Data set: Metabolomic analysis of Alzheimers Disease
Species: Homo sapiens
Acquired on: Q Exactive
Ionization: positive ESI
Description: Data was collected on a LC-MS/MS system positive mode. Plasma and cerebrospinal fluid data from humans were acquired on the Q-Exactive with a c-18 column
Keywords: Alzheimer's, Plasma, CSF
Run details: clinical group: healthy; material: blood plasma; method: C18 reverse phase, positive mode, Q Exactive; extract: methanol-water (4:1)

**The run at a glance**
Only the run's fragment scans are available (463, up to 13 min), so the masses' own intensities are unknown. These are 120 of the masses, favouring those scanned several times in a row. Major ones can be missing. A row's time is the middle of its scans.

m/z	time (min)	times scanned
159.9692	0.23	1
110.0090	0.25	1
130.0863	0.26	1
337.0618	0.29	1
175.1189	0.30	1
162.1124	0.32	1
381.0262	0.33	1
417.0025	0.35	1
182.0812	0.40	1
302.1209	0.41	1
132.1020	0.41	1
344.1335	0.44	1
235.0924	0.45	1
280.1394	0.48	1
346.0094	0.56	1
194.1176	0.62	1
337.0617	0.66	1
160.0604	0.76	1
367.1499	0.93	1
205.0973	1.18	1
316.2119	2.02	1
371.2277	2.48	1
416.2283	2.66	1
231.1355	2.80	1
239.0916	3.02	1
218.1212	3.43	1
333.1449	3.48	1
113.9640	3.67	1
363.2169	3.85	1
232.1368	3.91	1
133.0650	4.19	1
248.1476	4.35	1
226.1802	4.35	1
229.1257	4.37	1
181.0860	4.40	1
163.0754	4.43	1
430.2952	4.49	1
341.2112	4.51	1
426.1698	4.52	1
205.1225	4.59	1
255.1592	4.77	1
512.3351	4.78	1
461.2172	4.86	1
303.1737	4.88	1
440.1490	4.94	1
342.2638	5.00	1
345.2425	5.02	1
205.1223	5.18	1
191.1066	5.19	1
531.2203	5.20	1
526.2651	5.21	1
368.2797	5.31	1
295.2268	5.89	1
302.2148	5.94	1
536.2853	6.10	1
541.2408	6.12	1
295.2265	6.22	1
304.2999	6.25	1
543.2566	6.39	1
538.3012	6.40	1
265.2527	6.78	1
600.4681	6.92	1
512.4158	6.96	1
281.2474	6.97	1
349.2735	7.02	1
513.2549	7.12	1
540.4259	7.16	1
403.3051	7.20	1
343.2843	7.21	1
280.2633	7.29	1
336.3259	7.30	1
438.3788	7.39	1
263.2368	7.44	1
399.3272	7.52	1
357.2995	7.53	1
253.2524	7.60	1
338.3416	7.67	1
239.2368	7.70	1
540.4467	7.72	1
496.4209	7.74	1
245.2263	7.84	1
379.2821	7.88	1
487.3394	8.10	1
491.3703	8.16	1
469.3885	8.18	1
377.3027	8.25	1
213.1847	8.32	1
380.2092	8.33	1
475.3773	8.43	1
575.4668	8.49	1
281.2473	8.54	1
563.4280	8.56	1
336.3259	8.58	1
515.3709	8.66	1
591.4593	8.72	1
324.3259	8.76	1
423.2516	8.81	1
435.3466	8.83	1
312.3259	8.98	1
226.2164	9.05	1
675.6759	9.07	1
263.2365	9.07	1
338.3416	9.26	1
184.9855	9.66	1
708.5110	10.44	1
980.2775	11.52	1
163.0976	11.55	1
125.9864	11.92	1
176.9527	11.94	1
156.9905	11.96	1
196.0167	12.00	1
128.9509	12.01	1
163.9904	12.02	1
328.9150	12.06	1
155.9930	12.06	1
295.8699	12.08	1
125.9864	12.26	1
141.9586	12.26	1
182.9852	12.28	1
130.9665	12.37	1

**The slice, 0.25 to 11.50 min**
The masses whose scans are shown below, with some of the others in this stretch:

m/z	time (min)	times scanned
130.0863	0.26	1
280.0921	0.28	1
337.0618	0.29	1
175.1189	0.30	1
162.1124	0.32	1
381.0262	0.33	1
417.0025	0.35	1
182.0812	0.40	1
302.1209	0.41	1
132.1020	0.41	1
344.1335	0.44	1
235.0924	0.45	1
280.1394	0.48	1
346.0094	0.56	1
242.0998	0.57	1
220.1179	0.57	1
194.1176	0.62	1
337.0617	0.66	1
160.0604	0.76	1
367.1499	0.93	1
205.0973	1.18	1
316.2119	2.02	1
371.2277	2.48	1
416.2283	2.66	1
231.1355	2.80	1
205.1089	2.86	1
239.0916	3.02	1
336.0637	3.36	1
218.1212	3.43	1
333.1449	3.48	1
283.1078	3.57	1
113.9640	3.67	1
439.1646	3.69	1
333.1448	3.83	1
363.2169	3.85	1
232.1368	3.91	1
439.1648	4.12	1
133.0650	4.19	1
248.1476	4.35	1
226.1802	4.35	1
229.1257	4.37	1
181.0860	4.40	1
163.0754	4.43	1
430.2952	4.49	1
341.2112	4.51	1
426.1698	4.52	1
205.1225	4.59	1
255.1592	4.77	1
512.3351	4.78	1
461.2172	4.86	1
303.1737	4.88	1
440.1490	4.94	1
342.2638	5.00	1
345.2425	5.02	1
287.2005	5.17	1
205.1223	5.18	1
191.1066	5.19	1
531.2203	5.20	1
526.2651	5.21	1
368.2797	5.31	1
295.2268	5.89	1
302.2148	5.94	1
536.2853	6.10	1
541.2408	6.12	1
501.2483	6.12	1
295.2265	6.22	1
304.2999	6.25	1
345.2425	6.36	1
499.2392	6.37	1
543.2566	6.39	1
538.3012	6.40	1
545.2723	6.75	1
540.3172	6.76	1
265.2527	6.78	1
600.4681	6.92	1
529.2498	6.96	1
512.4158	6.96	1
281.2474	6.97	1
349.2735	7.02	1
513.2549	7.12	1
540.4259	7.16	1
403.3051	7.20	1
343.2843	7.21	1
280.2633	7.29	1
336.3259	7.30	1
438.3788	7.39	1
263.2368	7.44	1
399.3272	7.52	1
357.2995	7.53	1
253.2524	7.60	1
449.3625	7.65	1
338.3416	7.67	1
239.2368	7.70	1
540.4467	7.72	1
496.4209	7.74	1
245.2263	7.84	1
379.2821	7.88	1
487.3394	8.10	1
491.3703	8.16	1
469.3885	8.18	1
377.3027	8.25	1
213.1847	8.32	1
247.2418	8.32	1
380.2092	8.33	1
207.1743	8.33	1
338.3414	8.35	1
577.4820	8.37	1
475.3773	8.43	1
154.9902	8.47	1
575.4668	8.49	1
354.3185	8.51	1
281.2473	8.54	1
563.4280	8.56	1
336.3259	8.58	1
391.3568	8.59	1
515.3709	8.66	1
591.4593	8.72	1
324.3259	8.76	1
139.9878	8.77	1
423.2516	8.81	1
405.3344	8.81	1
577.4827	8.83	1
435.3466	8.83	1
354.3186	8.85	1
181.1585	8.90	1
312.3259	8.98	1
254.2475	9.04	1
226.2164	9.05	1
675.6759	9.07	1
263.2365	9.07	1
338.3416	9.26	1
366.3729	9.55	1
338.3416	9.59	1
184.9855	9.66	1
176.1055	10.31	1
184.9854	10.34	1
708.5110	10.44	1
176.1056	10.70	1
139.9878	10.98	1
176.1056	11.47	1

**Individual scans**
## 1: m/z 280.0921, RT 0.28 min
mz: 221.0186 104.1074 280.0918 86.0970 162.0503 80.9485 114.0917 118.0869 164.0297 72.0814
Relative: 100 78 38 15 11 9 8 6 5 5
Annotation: Likely Glycero-3-phosphocholine, C[N+](C)(C)CCOP(=O)([O-])OCC(O)CO (C8H20NO6P, [M+Na]+). Class: Glycerophospholipids.
Candidates for C8H20NO6P [M+Na]+, with the chance of each:
- Glycero-3-phosphocholine, C[N+](C)(C)CCOP(=O)([O-])OCC(O)CO (83%)
- beta-glycerylphosphocholine, C[N+](C)(C)CCOP(=O)([O-])OC(CO)CO (3%)
- none of these (14%)
Assigned peaks:
- 72.0814 C4H10N+
- 86.0970 C5H12N+
- 104.1074 C5H14NO+ choline
- 114.0917 C6H12NO+
- 118.0869 C5H12NO2+
- 221.0186 C5H11NaO6P+ loss of C3H9N
- 280.0918 precursor

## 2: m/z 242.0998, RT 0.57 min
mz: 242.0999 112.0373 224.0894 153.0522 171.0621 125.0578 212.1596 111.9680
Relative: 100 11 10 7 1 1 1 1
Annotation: Likely pantothenic acid, CC(C)(CO)C(O)C(=O)NCCC(=O)O (C9H17NO5, [M+Na]+).
Candidates for C9H17NO5 [M+Na]+, with the chance of each:
- pantothenic acid, CC(C)(CO)C(O)C(=O)NCCC(=O)O (85%)
- none of these (15%)
Assigned peaks:
- 112.0373 C3H7NNaO2+
- 125.0578 C5H10NaO2+
- 153.0522 C6H10NaO3+ loss of C3H7NO2
- 224.0894 C9H15NNaO4+ loss of H2O
- 242.0999 precursor

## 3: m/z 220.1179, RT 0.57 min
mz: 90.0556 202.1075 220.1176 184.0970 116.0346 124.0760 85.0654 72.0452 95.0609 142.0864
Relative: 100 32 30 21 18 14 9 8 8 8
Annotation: Appears at about the same time as scan 2, and together they fit one molecule, C9H17NO5, as [M+Na]+ there and [M+H]+ here. Neutral formula C9H17NO5 ([M+H]+); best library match pantothenic acid, SMILES CC(C)(CO)C(O)C(=O)NCCC(=O)O. Compound class: Organic oxygen compounds / Organooxygen compounds.
Assigned peaks:
- 72.0452 C3H6NO+
- 85.0654 C5H9O+
- 90.0556 C3H8NO2+
- 116.0346 C4H6NO3+
- 124.0760 C7H10NO+
- 142.0864 C7H12NO2+ loss of C2H6O3
- 184.0970 C9H14NO3+ loss of 2 H2O
- 202.1075 C9H16NO4+ loss of H2O
- 220.1176 precursor

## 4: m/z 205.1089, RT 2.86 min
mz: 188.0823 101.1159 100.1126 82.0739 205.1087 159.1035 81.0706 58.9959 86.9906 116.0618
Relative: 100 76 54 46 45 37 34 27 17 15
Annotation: Composition C9H18NO2S+; not identified further. The selected precursor is its M+1 isotope peak.

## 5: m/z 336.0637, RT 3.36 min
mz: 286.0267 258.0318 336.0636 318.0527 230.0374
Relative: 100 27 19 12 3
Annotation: [M+H]+ of C16H14ClNO5; a weak lead is COC(=O)c1c(C)nc(CO)c(C(=O)O)c1-c1ccccc1Cl or something close to it.
Candidates for C16H14ClNO5 [M+H]+, with the chance of each:
- COC(=O)c1c(C)nc(CO)c(C(=O)O)c1-c1ccccc1Cl (41%)
- none of these (59%)
Assigned peaks:
- 258.0318 C14H9ClNO2+ loss of C2H6O3
- 286.0267 C15H9ClNO3+
- 336.0636 precursor

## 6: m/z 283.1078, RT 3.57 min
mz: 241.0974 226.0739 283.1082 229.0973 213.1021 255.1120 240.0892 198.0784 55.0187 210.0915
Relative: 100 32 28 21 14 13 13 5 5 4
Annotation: Tentative composition C16H15N2O3+. This ion alone may not settle the call.
Assigned peaks:
- 55.0187 C3H3O+
- 213.1021 C13H13N2O+ loss of C3H2O2
- 226.0739 C13H10N2O2+•
- 229.0973 C13H13N2O2+ loss of C3H2O
- 240.0892 C14H12N2O2+•
- 241.0974 C14H13N2O2+ loss of C2H2O
- 283.1082 precursor

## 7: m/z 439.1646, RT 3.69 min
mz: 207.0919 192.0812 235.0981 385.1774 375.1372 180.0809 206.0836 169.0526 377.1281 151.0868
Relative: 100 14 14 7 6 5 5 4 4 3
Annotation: [M+H]+ of C22H23ClN6O2; a weak lead is CC(O)CCc1nc(Cl)c(CO)n1Cc1ccc(-c2ccccc2-c2nn[nH]n2)cc1 or something close to it.
Candidates for C22H23ClN6O2 [M+H]+, with the chance of each:
- CC(O)CCc1nc(Cl)c(CO)n1Cc1ccc(-c2ccccc2-c2nn[nH]n2)cc1 (41%)
- CCCC(O)c1nc(Cl)c(CO)n1Cc1ccc(-c2ccccc2-c2nn[nH]n2)cc1 (6%)
- none of these (53%)
Assigned peaks:
- 169.0526 C8H10ClN2+
- 180.0809 C13H10N+
- 192.0812 C14H10N+
- 207.0919 C14H11N2+
- 235.0981 C14H11N4+
- 385.1774 C22H21N6O+

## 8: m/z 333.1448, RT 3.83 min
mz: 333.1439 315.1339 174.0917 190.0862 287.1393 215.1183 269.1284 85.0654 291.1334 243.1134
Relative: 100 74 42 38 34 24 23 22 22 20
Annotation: Tentative composition C17H21N2O5+.
Assigned peaks:
- 85.0654 C5H9O+
- 174.0917 C11H12NO+
- 190.0862 C11H12NO2+
- 215.1183 C13H15N2O+
- 243.1134 C14H15N2O2+ loss of C3H6O3
- 269.1284 C16H17N2O2+ loss of CH2O2 + H2O
- 287.1393 C16H19N2O3+ loss of CH2O2
- 333.1439 precursor

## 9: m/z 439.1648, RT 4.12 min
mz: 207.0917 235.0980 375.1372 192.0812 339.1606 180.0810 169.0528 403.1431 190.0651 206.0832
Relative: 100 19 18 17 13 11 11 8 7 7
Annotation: [M+H]+ of C22H23ClN6O2; a weak lead is CC(O)CCc1nc(Cl)c(CO)n1Cc1ccc(-c2ccccc2-c2nn[nH]n2)cc1 or something close to it.
Candidates for C22H23ClN6O2 [M+H]+, with the chance of each:
- CC(O)CCc1nc(Cl)c(CO)n1Cc1ccc(-c2ccccc2-c2nn[nH]n2)cc1 (41%)
- CCCC(O)c1nc(Cl)c(CO)n1Cc1ccc(-c2ccccc2-c2nn[nH]n2)cc1 (6%)
- none of these (53%)
Assigned peaks:
- 169.0528 C8H10ClN2+
- 180.0810 C13H10N+
- 190.0651 C14H8N+
- 192.0812 C14H10N+
- 207.0917 C14H11N2+
- 235.0980 C14H11N4+
- 339.1606 C22H19N4+

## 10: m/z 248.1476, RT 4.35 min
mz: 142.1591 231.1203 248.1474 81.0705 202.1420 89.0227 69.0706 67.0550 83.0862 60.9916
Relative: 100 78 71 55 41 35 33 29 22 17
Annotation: Losses from the precursor: CH2O2 to 202.1420. Fragments with one fitting formula: 142.1591 C9H20N+, 83.0862 C6H11+, 81.0705 C6H9+, 69.0706 C5H9+. No confident formula. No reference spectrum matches.

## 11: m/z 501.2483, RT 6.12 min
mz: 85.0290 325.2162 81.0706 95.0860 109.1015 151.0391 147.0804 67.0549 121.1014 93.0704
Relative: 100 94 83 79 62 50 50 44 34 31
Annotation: Losses from the precursor: C6H8O6 to 325.2162. Fragments with one fitting formula: 151.0391 C8H7O3+, 121.1014 C9H13+, 109.1015 C8H13+, 95.0860 C7H11+, 93.0704 C7H9+, 85.0290 C4H5O2+, 81.0706 C6H9+, 67.0549 C5H7+. No confident formula. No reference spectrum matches.

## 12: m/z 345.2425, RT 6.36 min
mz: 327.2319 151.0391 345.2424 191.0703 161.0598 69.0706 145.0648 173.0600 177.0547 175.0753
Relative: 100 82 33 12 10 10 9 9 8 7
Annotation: Composition C22H33O3+; not identified further.
Assigned peaks:
- 69.0706 C5H9+
- 145.0648 C10H9O+
- 151.0391 C8H7O3+
- 161.0598 C10H9O2+
- 173.0600 C11H9O2+
- 175.0753 C11H11O2+
- 177.0547 C10H9O3+
- 191.0703 C11H11O3+
- 345.2424 precursor

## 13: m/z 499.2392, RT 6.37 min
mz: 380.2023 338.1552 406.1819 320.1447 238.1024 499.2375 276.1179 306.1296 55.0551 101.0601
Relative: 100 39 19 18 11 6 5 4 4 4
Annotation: Likely CC(C)c1c(C(=O)Nc2ccccc2)c(-c2ccccc2)c(-c2ccc(F)cc2)n1CCCCC(=O)O (C31H31FN2O3, [M+H]+). Class: Pyrroles.
Candidates for C31H31FN2O3 [M+H]+, with the chance of each:
- CC(C)c1c(C(=O)Nc2ccccc2)c(-c2ccccc2)c(-c2ccc(F)cc2)n1CCCCC(=O)O (78%)
- none of these (22%)

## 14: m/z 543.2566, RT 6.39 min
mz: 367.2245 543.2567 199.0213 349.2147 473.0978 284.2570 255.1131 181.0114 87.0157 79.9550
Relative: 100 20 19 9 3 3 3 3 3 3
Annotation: [M+Na]+ of C28H40O9; a weak lead is CC(=O)C1(OC2OC(C(=O)O)C(O)C(O)C2O)CCC2C3CC(C)C4=CC(=O)CCC4(C)C3CCC21C or something close to it.
Candidates for C28H40O9 [M+Na]+, with the chance of each:
- CC(=O)C1(OC2OC(C(=O)O)C(O)C(O)C2O)CCC2C3CC(C)C4=CC(=O)CCC4(C)C3CCC21C (41%)
- CC(=O)C1C(OC2OC(C(=O)O)C(O)C(O)C2O)CC2C3CC(C)C4=CC(=O)CCC4(C)C3CCC21C (14%)
- none of these (45%)
Assigned peaks:
- 199.0213 C6H8NaO6+
- 349.2147 C22H30NaO2+
- 367.2245 C22H32NaO3+
- 543.2567 precursor

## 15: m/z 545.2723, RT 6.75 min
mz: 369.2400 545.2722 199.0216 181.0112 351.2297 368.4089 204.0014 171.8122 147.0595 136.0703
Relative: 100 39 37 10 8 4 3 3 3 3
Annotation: C28H42NaO9+; most likely C28H42O9 as [M+Na]+. No structure assigned.

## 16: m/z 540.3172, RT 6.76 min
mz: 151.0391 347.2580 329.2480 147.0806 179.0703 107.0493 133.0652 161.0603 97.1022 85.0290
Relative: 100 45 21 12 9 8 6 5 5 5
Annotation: Appears at about the same time as scan 15, and the two masses fit one molecule, C28H42O9, as [M+Na]+ there and [M+NH4]+ here. So this ion is probably C28H46NO9+.
Assigned peaks:
- 85.0290 C4H5O2+
- 97.1022 C7H13+
- 107.0493 C7H7O+
- 133.0652 C9H9O+
- 147.0806 C10H11O+
- 151.0391 C8H7O3+
- 161.0603 C10H9O2+
- 179.0703 C10H11O3+
- 329.2480 C22H33O2+

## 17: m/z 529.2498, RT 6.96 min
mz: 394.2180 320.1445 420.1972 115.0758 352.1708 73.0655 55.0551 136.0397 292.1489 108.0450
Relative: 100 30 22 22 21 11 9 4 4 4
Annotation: Fragments with one fitting formula: 115.0758 C6H11O2+, 73.0655 C4H9O+. No confident formula. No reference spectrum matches.

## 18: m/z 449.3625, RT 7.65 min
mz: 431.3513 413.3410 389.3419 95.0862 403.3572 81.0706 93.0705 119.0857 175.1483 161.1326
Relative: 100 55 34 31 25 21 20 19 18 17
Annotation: Composition C28H49O4+; not identified further.
Assigned peaks:
- 81.0706 C6H9+
- 93.0705 C7H9+
- 95.0862 C7H11+
- 119.0857 C9H11+
- 161.1326 C12H17+
- 175.1483 C13H19+
- 389.3419 C26H45O2+ loss of C2H4O2
- 403.3572 C27H47O2+ loss of CH2O2

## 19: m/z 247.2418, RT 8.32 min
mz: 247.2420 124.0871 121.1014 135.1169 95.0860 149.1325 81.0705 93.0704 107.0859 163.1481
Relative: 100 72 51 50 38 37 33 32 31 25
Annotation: Composition C18H31+; not identified further.
Assigned peaks:
- 81.0705 C6H9+
- 93.0704 C7H9+
- 95.0860 C7H11+
- 107.0859 C8H11+
- 121.1014 C9H13+
- 135.1169 C10H15+
- 149.1325 C11H17+ loss of C7H14
- 163.1481 C12H19+ loss of C6H12
- 247.2420 precursor

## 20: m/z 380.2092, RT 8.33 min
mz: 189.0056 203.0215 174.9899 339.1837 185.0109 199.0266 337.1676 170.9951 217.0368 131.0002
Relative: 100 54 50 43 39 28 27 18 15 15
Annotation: Reads as metal adduct ion.

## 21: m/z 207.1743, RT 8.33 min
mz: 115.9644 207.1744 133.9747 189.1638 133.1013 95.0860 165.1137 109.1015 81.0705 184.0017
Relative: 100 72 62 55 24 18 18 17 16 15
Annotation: C14H23O+; most likely C14H22O as [M+H]+. No structure assigned.

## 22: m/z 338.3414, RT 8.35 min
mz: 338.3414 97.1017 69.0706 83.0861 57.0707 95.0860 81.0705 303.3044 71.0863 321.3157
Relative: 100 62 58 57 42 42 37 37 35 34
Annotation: C22H44NO+; most likely C22H43NO as [M+H]+. No structure assigned. Class: Fatty Acyls.
Assigned peaks:
- 57.0707 C4H9+
- 69.0706 C5H9+
- 71.0863 C5H11+
- 81.0705 C6H9+
- 83.0861 C6H11+
- 95.0860 C7H11+
- 97.1017 C7H13+
- 321.3157 C22H41O+ loss of NH3
- 338.3414 precursor

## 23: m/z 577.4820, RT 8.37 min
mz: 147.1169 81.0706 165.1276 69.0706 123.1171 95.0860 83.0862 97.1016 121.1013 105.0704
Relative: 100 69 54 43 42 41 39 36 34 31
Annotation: Tentative composition C36H65O5+. This spectrum alone may not be enough to confirm it.
Assigned peaks:
- 69.0706 C5H9+
- 81.0706 C6H9+
- 83.0862 C6H11+
- 95.0860 C7H11+
- 97.1016 C7H13+
- 105.0704 C8H9+
- 121.1013 C9H13+
- 123.1171 C9H15+
- 147.1169 C11H15+
- 165.1276 C11H17O+

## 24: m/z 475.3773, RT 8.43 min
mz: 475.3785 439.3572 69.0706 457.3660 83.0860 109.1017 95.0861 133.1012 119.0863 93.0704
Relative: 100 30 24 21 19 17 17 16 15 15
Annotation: Tentative composition C30H51O4+.
Candidates for C30H50O4 [M+H]+, with the chance of each:
- CC(CCCC(C)(C)O)C1CCC2(C)C1(C)CCC13OC21CCC1C(C)(C)OC(=O)CCC13C (13%)
- Sapelin a, CC(C)(O)C1OCC(C2CCC3(C)C4=CCC5C(C)(C)C(O)CCC5(C)C4CCC23C)CC1O (4%)
- Soyasapogenol A, CC1(C)CC2C3=CCC4C5(C)CCC(O)C(C)(CO)C5CCC4(C)C3(C)CCC2(C)C(O)C1O (4%)
- none of these (79%)
Assigned peaks:
- 69.0706 C5H9+
- 83.0860 C6H11+
- 93.0704 C7H9+
- 95.0861 C7H11+
- 109.1017 C8H13+
- 119.0863 C9H11+
- 133.1012 C10H13+
- 439.3572 C30H47O2+ loss of 2 H2O
- 475.3785 precursor

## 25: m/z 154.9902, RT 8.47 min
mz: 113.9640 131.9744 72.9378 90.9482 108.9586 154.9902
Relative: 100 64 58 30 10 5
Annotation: Reads as inorganic or metal-containing ion.

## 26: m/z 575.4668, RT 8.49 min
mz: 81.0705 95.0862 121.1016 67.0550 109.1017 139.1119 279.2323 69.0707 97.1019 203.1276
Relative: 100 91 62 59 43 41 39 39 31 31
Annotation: Tentative composition C36H63O5+.
Assigned peaks:
- 67.0550 C5H7+
- 69.0707 C5H9+
- 81.0705 C6H9+
- 95.0862 C7H11+
- 97.1019 C7H13+
- 109.1017 C8H13+
- 121.1016 C9H13+
- 139.1119 C9H15O+
- 203.1276 C10H19O4+
- 279.2323 C18H31O2+

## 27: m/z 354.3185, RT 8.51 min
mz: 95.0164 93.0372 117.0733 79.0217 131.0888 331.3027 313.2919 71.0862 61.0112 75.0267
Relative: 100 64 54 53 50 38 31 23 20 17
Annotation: Fragments with one fitting formula: 71.0862 C5H11+. No confident formula. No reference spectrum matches.

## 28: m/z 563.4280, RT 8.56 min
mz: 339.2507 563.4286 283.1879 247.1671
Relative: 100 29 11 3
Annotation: Tentative composition C32H60NaO6+.
Assigned peaks:
- 339.2507 C18H36NaO4+
- 563.4286 precursor

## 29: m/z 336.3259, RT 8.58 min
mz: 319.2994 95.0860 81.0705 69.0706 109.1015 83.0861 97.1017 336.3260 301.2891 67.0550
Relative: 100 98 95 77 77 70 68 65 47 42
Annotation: Composition C22H42NO+; not identified further.
Assigned peaks:
- 67.0550 C5H7+
- 69.0706 C5H9+
- 81.0705 C6H9+
- 83.0861 C6H11+
- 95.0860 C7H11+
- 97.1017 C7H13+
- 109.1015 C8H13+
- 301.2891 C22H37+ loss of H2O + NH3
- 336.3260 precursor

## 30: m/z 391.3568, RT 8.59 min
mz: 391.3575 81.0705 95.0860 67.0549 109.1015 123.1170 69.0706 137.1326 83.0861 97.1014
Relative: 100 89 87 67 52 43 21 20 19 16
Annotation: C26H47O2+; most likely C26H46O2 as [M+H]+. No structure assigned. Class: Fatty Acyls.
Assigned peaks:
- 67.0549 C5H7+
- 69.0706 C5H9+
- 81.0705 C6H9+
- 83.0861 C6H11+
- 95.0860 C7H11+
- 97.1014 C7H13+
- 109.1015 C8H13+
- 123.1170 C9H15+
- 137.1326 C10H17+
- 391.3575 precursor

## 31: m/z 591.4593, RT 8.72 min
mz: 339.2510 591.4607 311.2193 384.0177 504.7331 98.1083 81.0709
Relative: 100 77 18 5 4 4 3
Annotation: Tentative composition C34H64NaO6+.
Assigned peaks:
- 339.2510 C18H36NaO4+
- 591.4607 precursor

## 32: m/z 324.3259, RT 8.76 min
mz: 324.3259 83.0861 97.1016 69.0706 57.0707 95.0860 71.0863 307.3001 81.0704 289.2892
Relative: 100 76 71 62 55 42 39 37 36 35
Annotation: Probably FA 21:1 amide, C21H41NO, as [M+H]+.
Assigned peaks:
- 57.0707 C4H9+
- 69.0706 C5H9+
- 71.0863 C5H11+
- 81.0704 C6H9+
- 83.0861 C6H11+
- 95.0860 C7H11+
- 97.1016 C7H13+
- 289.2892 C21H37+ loss of H2O + NH3
- 307.3001 C21H39O+ loss of NH3
- 324.3259 precursor

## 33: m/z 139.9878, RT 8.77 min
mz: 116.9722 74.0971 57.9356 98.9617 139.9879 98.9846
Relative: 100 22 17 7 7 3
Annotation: Reads as inorganic or metal-containing ion.

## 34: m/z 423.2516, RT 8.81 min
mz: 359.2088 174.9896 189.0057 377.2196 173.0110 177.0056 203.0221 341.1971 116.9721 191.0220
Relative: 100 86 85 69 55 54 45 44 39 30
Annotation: No confident formula. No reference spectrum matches.

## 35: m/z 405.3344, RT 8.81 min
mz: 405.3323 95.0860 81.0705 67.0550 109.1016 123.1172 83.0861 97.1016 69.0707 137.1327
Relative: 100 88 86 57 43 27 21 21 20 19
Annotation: Fragments with one fitting formula: 137.1327 C10H17+, 123.1172 C9H15+, 109.1016 C8H13+, 97.1016 C7H13+, 95.0860 C7H11+, 83.0861 C6H11+, 81.0705 C6H9+, 67.0550 C5H7+. No confident formula. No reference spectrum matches.

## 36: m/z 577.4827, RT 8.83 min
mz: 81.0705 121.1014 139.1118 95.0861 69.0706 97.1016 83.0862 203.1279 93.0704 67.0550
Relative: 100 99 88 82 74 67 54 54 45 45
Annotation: A weak lead: FA 36:3;O4, C36H66O6, [M+H-H2O]+.
Assigned peaks:
- 67.0550 C5H7+
- 69.0706 C5H9+
- 81.0705 C6H9+
- 83.0862 C6H11+
- 93.0704 C7H9+
- 95.0861 C7H11+
- 97.1016 C7H13+
- 121.1014 C9H13+
- 139.1118 C9H15O+
- 203.1279 C10H19O4+

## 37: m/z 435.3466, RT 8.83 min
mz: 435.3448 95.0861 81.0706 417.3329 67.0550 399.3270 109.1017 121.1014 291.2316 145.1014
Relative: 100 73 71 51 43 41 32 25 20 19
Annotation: Losses from the precursor: 2 H2O to 399.3270. Fragments with one fitting formula: 145.1014 C11H13+, 121.1014 C9H13+, 109.1017 C8H13+, 95.0861 C7H11+, 81.0706 C6H9+. No confident formula. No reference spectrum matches.

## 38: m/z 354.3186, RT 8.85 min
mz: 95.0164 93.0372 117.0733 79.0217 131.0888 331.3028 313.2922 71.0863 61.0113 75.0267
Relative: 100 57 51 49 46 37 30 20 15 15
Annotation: Fragments with one fitting formula: 71.0863 C5H11+. No confident formula. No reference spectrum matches.

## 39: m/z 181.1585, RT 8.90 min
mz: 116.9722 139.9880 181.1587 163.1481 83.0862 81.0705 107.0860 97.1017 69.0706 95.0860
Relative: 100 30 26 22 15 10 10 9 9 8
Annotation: Composition C12H21O+; not identified further. Much of the strong signal is not assigned to this ion.

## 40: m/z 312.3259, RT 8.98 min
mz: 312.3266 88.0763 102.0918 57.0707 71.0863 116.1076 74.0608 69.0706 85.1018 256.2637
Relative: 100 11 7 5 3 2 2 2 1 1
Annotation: [M+H]+ of C20H41NO; a weak lead is Icosanamide, CCCCCCCCCCCCCCCCCCCC(N)=O or something close to it. Class: Fatty Acyls.
Candidates for C20H41NO [M+H]+, with the chance of each:
- Icosanamide, CCCCCCCCCCCCCCCCCCCC(N)=O (35%)
- none of these (65%)
Assigned peaks:
- 57.0707 C4H9+
- 69.0706 C5H9+
- 71.0863 C5H11+
- 74.0608 C3H8NO+
- 85.1018 C6H13+
- 88.0763 C4H10NO+
- 102.0918 C5H12NO+
- 116.1076 C6H14NO+
- 256.2637 C16H34NO+ loss of C4H8
- 312.3266 precursor

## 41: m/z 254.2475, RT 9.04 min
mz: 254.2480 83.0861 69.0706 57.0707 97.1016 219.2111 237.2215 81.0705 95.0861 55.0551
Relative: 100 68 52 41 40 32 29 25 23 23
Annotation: C16H32NO+; most likely C16H31NO as [M+H]+. No structure assigned. Class: Fatty Acyls.
Assigned peaks:
- 55.0551 C4H7+
- 57.0707 C4H9+
- 69.0706 C5H9+
- 81.0705 C6H9+
- 83.0861 C6H11+
- 95.0861 C7H11+
- 97.1016 C7H13+
- 219.2111 C16H27+ loss of H2O + NH3
- 237.2215 C16H29O+ loss of NH3
- 254.2480 precursor

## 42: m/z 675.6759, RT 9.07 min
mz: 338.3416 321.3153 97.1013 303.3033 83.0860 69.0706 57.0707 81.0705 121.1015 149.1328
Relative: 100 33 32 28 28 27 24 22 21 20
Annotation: Composition C44H87N2O2+; not identified further. Class: Fatty Acyls.
Assigned peaks:
- 57.0707 C4H9+
- 69.0706 C5H9+
- 81.0705 C6H9+
- 83.0860 C6H11+
- 97.1013 C7H13+
- 121.1015 C9H13+
- 149.1328 C11H17+
- 321.3153 C22H41O+

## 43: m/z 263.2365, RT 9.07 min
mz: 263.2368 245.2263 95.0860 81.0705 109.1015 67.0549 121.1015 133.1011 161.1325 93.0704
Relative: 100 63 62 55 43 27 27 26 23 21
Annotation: Composition C18H31O+; not identified further. Class: Fatty Acyls.
Assigned peaks:
- 67.0549 C5H7+
- 81.0705 C6H9+
- 93.0704 C7H9+
- 95.0860 C7H11+
- 109.1015 C8H13+
- 121.1015 C9H13+
- 133.1011 C10H13+
- 161.1325 C12H17+
- 245.2263 C18H29+ loss of H2O
- 263.2368 precursor

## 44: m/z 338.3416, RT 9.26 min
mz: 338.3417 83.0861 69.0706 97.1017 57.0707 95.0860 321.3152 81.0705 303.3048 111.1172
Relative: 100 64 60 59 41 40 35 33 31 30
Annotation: C22H44NO+; most likely C22H43NO as [M+H]+. No structure assigned. Class: Fatty Acyls.
Assigned peaks:
- 57.0707 C4H9+
- 69.0706 C5H9+
- 81.0705 C6H9+
- 83.0861 C6H11+
- 95.0860 C7H11+
- 97.1017 C7H13+
- 111.1172 C8H15+
- 303.3048 C22H39+ loss of H2O + NH3
- 338.3417 precursor

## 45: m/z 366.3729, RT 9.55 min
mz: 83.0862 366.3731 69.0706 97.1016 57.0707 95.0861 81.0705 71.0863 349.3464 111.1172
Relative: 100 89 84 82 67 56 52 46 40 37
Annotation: C24H48NO+; most likely C24H47NO as [M+H]+. No structure assigned. Class: Fatty Acyls.
Assigned peaks:
- 57.0707 C4H9+
- 69.0706 C5H9+
- 71.0863 C5H11+
- 81.0705 C6H9+
- 83.0862 C6H11+
- 95.0861 C7H11+
- 97.1016 C7H13+
- 111.1172 C8H15+
- 366.3731 precursor

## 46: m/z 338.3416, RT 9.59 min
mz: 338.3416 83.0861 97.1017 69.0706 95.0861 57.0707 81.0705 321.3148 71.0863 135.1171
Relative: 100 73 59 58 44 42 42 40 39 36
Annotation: C22H44NO+; most likely C22H43NO as [M+H]+. No structure assigned. Class: Fatty Acyls.
Assigned peaks:
- 57.0707 C4H9+
- 69.0706 C5H9+
- 71.0863 C5H11+
- 81.0705 C6H9+
- 83.0861 C6H11+
- 95.0861 C7H11+
- 97.1017 C7H13+
- 135.1171 C10H15+
- 338.3416 precursor

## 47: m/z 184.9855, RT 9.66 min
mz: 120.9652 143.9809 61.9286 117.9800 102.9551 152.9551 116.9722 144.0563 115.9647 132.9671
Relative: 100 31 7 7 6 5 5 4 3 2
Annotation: Reads as inorganic or metal-containing ion.

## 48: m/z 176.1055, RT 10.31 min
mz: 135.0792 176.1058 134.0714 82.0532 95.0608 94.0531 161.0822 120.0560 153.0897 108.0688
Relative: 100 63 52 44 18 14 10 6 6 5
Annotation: Fragments with one fitting formula: 134.0714 C7H8N3+, 120.0560 C6H6N3+. No confident formula. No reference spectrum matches.

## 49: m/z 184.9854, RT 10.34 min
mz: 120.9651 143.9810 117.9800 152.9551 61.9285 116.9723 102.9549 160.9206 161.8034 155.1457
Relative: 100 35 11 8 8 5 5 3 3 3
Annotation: Reads as inorganic or metal-containing ion.

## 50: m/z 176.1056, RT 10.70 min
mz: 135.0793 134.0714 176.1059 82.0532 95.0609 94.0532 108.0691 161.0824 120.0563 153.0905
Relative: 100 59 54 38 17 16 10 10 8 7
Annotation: Fragments with one fitting formula: 161.0824 C8H9N4+, 134.0714 C7H8N3+, 120.0563 C6H6N3+. No confident formula. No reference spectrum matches.

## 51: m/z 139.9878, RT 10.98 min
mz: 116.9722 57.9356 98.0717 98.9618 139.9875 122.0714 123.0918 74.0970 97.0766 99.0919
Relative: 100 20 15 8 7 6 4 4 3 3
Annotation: Reads as nickel adduct ion (NiC4H6N2+).

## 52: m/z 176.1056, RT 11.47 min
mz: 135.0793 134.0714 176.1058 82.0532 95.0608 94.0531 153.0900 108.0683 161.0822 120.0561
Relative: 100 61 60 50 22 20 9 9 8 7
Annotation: Fragments with one fitting formula: 134.0714 C7H8N3+, 120.0561 C6H6N3+. No confident formula. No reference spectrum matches.

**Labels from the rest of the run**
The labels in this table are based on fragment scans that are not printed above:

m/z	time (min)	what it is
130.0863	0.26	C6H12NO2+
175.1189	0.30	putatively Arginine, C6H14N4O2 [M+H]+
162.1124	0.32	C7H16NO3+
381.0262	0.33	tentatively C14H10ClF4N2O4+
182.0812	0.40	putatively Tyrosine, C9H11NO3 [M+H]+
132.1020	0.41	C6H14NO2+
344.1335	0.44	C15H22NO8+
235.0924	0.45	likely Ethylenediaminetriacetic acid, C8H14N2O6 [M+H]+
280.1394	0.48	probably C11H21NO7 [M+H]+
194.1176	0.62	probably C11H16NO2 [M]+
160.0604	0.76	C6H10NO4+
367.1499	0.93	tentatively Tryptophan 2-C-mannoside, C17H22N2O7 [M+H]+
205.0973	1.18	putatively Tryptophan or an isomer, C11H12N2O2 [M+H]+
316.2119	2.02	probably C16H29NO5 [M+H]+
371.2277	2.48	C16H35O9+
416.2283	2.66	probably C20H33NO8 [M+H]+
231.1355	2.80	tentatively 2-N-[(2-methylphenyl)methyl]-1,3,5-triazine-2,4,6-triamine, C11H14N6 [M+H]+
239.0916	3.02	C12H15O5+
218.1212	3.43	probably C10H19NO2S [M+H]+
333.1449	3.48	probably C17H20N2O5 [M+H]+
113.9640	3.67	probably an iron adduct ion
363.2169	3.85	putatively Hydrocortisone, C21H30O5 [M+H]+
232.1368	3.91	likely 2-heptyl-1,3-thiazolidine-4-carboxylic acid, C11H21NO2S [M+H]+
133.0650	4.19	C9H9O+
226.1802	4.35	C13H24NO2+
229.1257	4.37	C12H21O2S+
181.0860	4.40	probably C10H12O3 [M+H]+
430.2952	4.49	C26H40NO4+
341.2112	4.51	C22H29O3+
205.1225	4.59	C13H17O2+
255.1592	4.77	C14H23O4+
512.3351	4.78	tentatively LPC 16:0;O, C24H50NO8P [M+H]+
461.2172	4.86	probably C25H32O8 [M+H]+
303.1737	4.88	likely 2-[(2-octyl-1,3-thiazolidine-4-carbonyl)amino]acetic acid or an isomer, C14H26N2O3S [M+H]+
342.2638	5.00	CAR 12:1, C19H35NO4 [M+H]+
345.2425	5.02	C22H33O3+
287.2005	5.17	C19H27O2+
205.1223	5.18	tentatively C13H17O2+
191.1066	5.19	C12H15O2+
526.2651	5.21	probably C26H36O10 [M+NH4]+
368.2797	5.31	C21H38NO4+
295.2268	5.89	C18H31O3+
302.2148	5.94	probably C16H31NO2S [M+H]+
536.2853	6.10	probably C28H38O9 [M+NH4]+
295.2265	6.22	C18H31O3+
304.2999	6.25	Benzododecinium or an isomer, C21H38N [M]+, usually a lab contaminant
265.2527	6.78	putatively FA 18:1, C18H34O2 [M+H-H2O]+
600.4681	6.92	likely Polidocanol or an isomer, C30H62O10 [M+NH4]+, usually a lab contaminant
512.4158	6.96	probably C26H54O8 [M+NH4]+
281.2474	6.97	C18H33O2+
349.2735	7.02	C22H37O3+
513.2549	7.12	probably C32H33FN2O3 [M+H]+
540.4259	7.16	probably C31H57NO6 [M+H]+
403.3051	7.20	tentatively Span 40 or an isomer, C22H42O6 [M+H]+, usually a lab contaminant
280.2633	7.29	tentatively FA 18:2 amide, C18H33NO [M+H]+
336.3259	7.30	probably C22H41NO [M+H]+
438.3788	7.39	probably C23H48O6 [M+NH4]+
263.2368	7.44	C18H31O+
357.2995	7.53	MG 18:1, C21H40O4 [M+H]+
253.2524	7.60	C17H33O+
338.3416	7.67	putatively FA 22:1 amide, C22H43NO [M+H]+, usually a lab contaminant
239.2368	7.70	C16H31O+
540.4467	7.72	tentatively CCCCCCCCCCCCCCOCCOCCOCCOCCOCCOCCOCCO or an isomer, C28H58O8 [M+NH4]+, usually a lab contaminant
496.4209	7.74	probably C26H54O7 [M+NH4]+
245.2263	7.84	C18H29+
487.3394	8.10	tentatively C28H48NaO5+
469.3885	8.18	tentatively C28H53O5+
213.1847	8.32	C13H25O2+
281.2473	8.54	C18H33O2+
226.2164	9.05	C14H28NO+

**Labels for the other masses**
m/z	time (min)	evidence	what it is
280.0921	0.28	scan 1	likely Glycero-3-phosphocholine, C8H20NO6P [M+Na]+
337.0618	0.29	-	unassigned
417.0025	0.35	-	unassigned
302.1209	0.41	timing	probably [M+Na]+ of the molecule that gives 280.1394 (C11H21NO7)
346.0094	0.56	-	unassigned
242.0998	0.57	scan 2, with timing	probably [M+Na]+ of the molecule that gives 220.1179 (putatively pantothenic acid)
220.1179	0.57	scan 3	putatively pantothenic acid, C9H17NO5 [M+H]+
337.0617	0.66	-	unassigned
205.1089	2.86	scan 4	perhaps an isotope peak of C9H18NO2S+
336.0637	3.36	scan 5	tentatively COC(=O)c1c(C)nc(CO)c(C(=O)O)c1-c1ccccc1Cl or an isomer, C16H14ClNO5 [M+H]+
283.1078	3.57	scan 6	tentatively C16H15N2O3+
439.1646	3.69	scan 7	tentatively CC(O)CCc1nc(Cl)c(CO)n1Cc1ccc(-c2ccccc2-c2nn[nH]n2)cc1 or an isomer, C22H23ClN6O2 [M+H]+
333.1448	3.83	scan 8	tentatively C17H21N2O5+
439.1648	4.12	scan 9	tentatively CC(O)CCc1nc(Cl)c(CO)n1Cc1ccc(-c2ccccc2-c2nn[nH]n2)cc1 or an isomer, C22H23ClN6O2 [M+H]+
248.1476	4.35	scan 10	unassigned
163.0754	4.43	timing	probably [M+H-H2O]+ of the molecule that gives 181.0860 (C10H12O3)
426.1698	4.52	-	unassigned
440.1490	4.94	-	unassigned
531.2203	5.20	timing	probably [M+Na]+ of the molecule that gives 526.2651 (C26H36O10)
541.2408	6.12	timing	probably [M+Na]+ of the molecule that gives 536.2853 (C28H38O9)
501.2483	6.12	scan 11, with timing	probably [M+H-H2O]+ of the molecule that gives 536.2853 (C28H38O9)
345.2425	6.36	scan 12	C22H33O3+
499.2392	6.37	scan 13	likely CC(C)c1c(C(=O)Nc2ccccc2)c(-c2ccccc2)c(-c2ccc(F)cc2)n1CCCCC(=O)O, C31H31FN2O3 [M+H]+
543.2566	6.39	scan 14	tentatively CC(=O)C1(OC2OC(C(=O)O)C(O)C(O)C2O)CCC2C3CC(C)C4=CC(=O)CCC4(C)C3CCC21C or an isomer, C28H40O9 [M+Na]+
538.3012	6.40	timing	probably [M+NH4]+ of the molecule that gives 543.2566 (C28H40O9)
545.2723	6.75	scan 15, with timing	probably [M+Na]+ of the molecule that gives 540.3172 (C28H42O9)
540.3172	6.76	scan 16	probably C28H42O9 [M+NH4]+
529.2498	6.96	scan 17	unassigned
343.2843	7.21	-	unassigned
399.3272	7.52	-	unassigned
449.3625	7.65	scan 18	C28H49O4+
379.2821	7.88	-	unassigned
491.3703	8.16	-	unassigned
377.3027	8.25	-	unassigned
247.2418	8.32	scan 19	C18H31+
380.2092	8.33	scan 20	probably a metal adduct ion
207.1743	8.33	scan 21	probably C14H22O [M+H]+
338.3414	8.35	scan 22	probably C22H43NO [M+H]+
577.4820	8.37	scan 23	tentatively C36H65O5+
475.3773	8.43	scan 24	tentatively C30H51O4+
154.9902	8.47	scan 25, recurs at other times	probably an inorganic or metal-containing ion (perhaps background, or a peak's tail)
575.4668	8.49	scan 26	tentatively C36H63O5+
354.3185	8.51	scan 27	unassigned
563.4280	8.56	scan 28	tentatively C32H60NaO6+
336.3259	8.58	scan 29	C22H42NO+
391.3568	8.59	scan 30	probably C26H46O2 [M+H]+
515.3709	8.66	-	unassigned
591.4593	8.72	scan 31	tentatively C34H64NaO6+
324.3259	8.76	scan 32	likely FA 21:1 amide, C21H41NO [M+H]+
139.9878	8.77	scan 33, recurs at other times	probably an inorganic or metal-containing ion (perhaps background, or a peak's tail)
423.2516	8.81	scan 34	unassigned
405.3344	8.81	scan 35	unassigned
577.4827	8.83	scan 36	tentatively FA 36:3;O4, C36H66O6 [M+H-H2O]+
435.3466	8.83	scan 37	unassigned
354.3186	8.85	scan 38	unassigned
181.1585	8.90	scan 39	probably C12H21O+ (the spectrum may be mixed)
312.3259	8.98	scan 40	tentatively Icosanamide or an isomer, C20H41NO [M+H]+
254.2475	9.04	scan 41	probably C16H31NO [M+H]+
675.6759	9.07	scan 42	C44H87N2O2+
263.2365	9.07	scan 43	C18H31O+
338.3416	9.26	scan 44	probably C22H43NO [M+H]+
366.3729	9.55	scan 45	probably C24H47NO [M+H]+
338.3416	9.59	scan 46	probably C22H43NO [M+H]+
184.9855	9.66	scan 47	probably an inorganic or metal-containing ion
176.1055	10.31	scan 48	unassigned
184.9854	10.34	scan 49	probably an inorganic or metal-containing ion
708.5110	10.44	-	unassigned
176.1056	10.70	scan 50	unassigned
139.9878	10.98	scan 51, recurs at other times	probably a nickel adduct ion (perhaps background, or a peak's tail)
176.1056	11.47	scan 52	unassigned

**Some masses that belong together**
- At 0.48 min, 2 masses probably come from one molecule, C11H21NO7: 280.1394 [M+H]+ and 302.1209 [M+Na]+.
- At 0.57 min, 2 masses probably come from one molecule, putatively pantothenic acid (C9H17NO5): 220.1179 [M+H]+ and 242.0998 [M+Na]+.
- At 4.40 min, 2 masses probably come from one molecule, C10H12O3: 181.0860 [M+H]+ and 163.0754 [M+H-H2O]+.
- At 5.21 min, 2 masses probably come from one molecule, C26H36O10: 526.2651 [M+NH4]+ and 531.2203 [M+Na]+.
- At 6.10 min, 3 masses probably come from one molecule, C28H38O9: 536.2853 [M+NH4]+, 541.2408 [M+Na]+ and 501.2483 [M+H-H2O]+.
- At 6.39 min, 2 masses probably come from one molecule, tentatively CC(=O)C1(OC2OC(C(=O)O)C(O)C(O)C2O)CCC2C3CC(C)C4=CC(=O)CCC4(C)C3CCC21C or an isomer (C28H40O9): 543.2566 [M+Na]+ and 538.3012 [M+NH4]+.
- At 6.76 min, 2 masses probably come from one molecule, C28H42O9: 540.3172 [M+NH4]+ and 545.2723 [M+Na]+.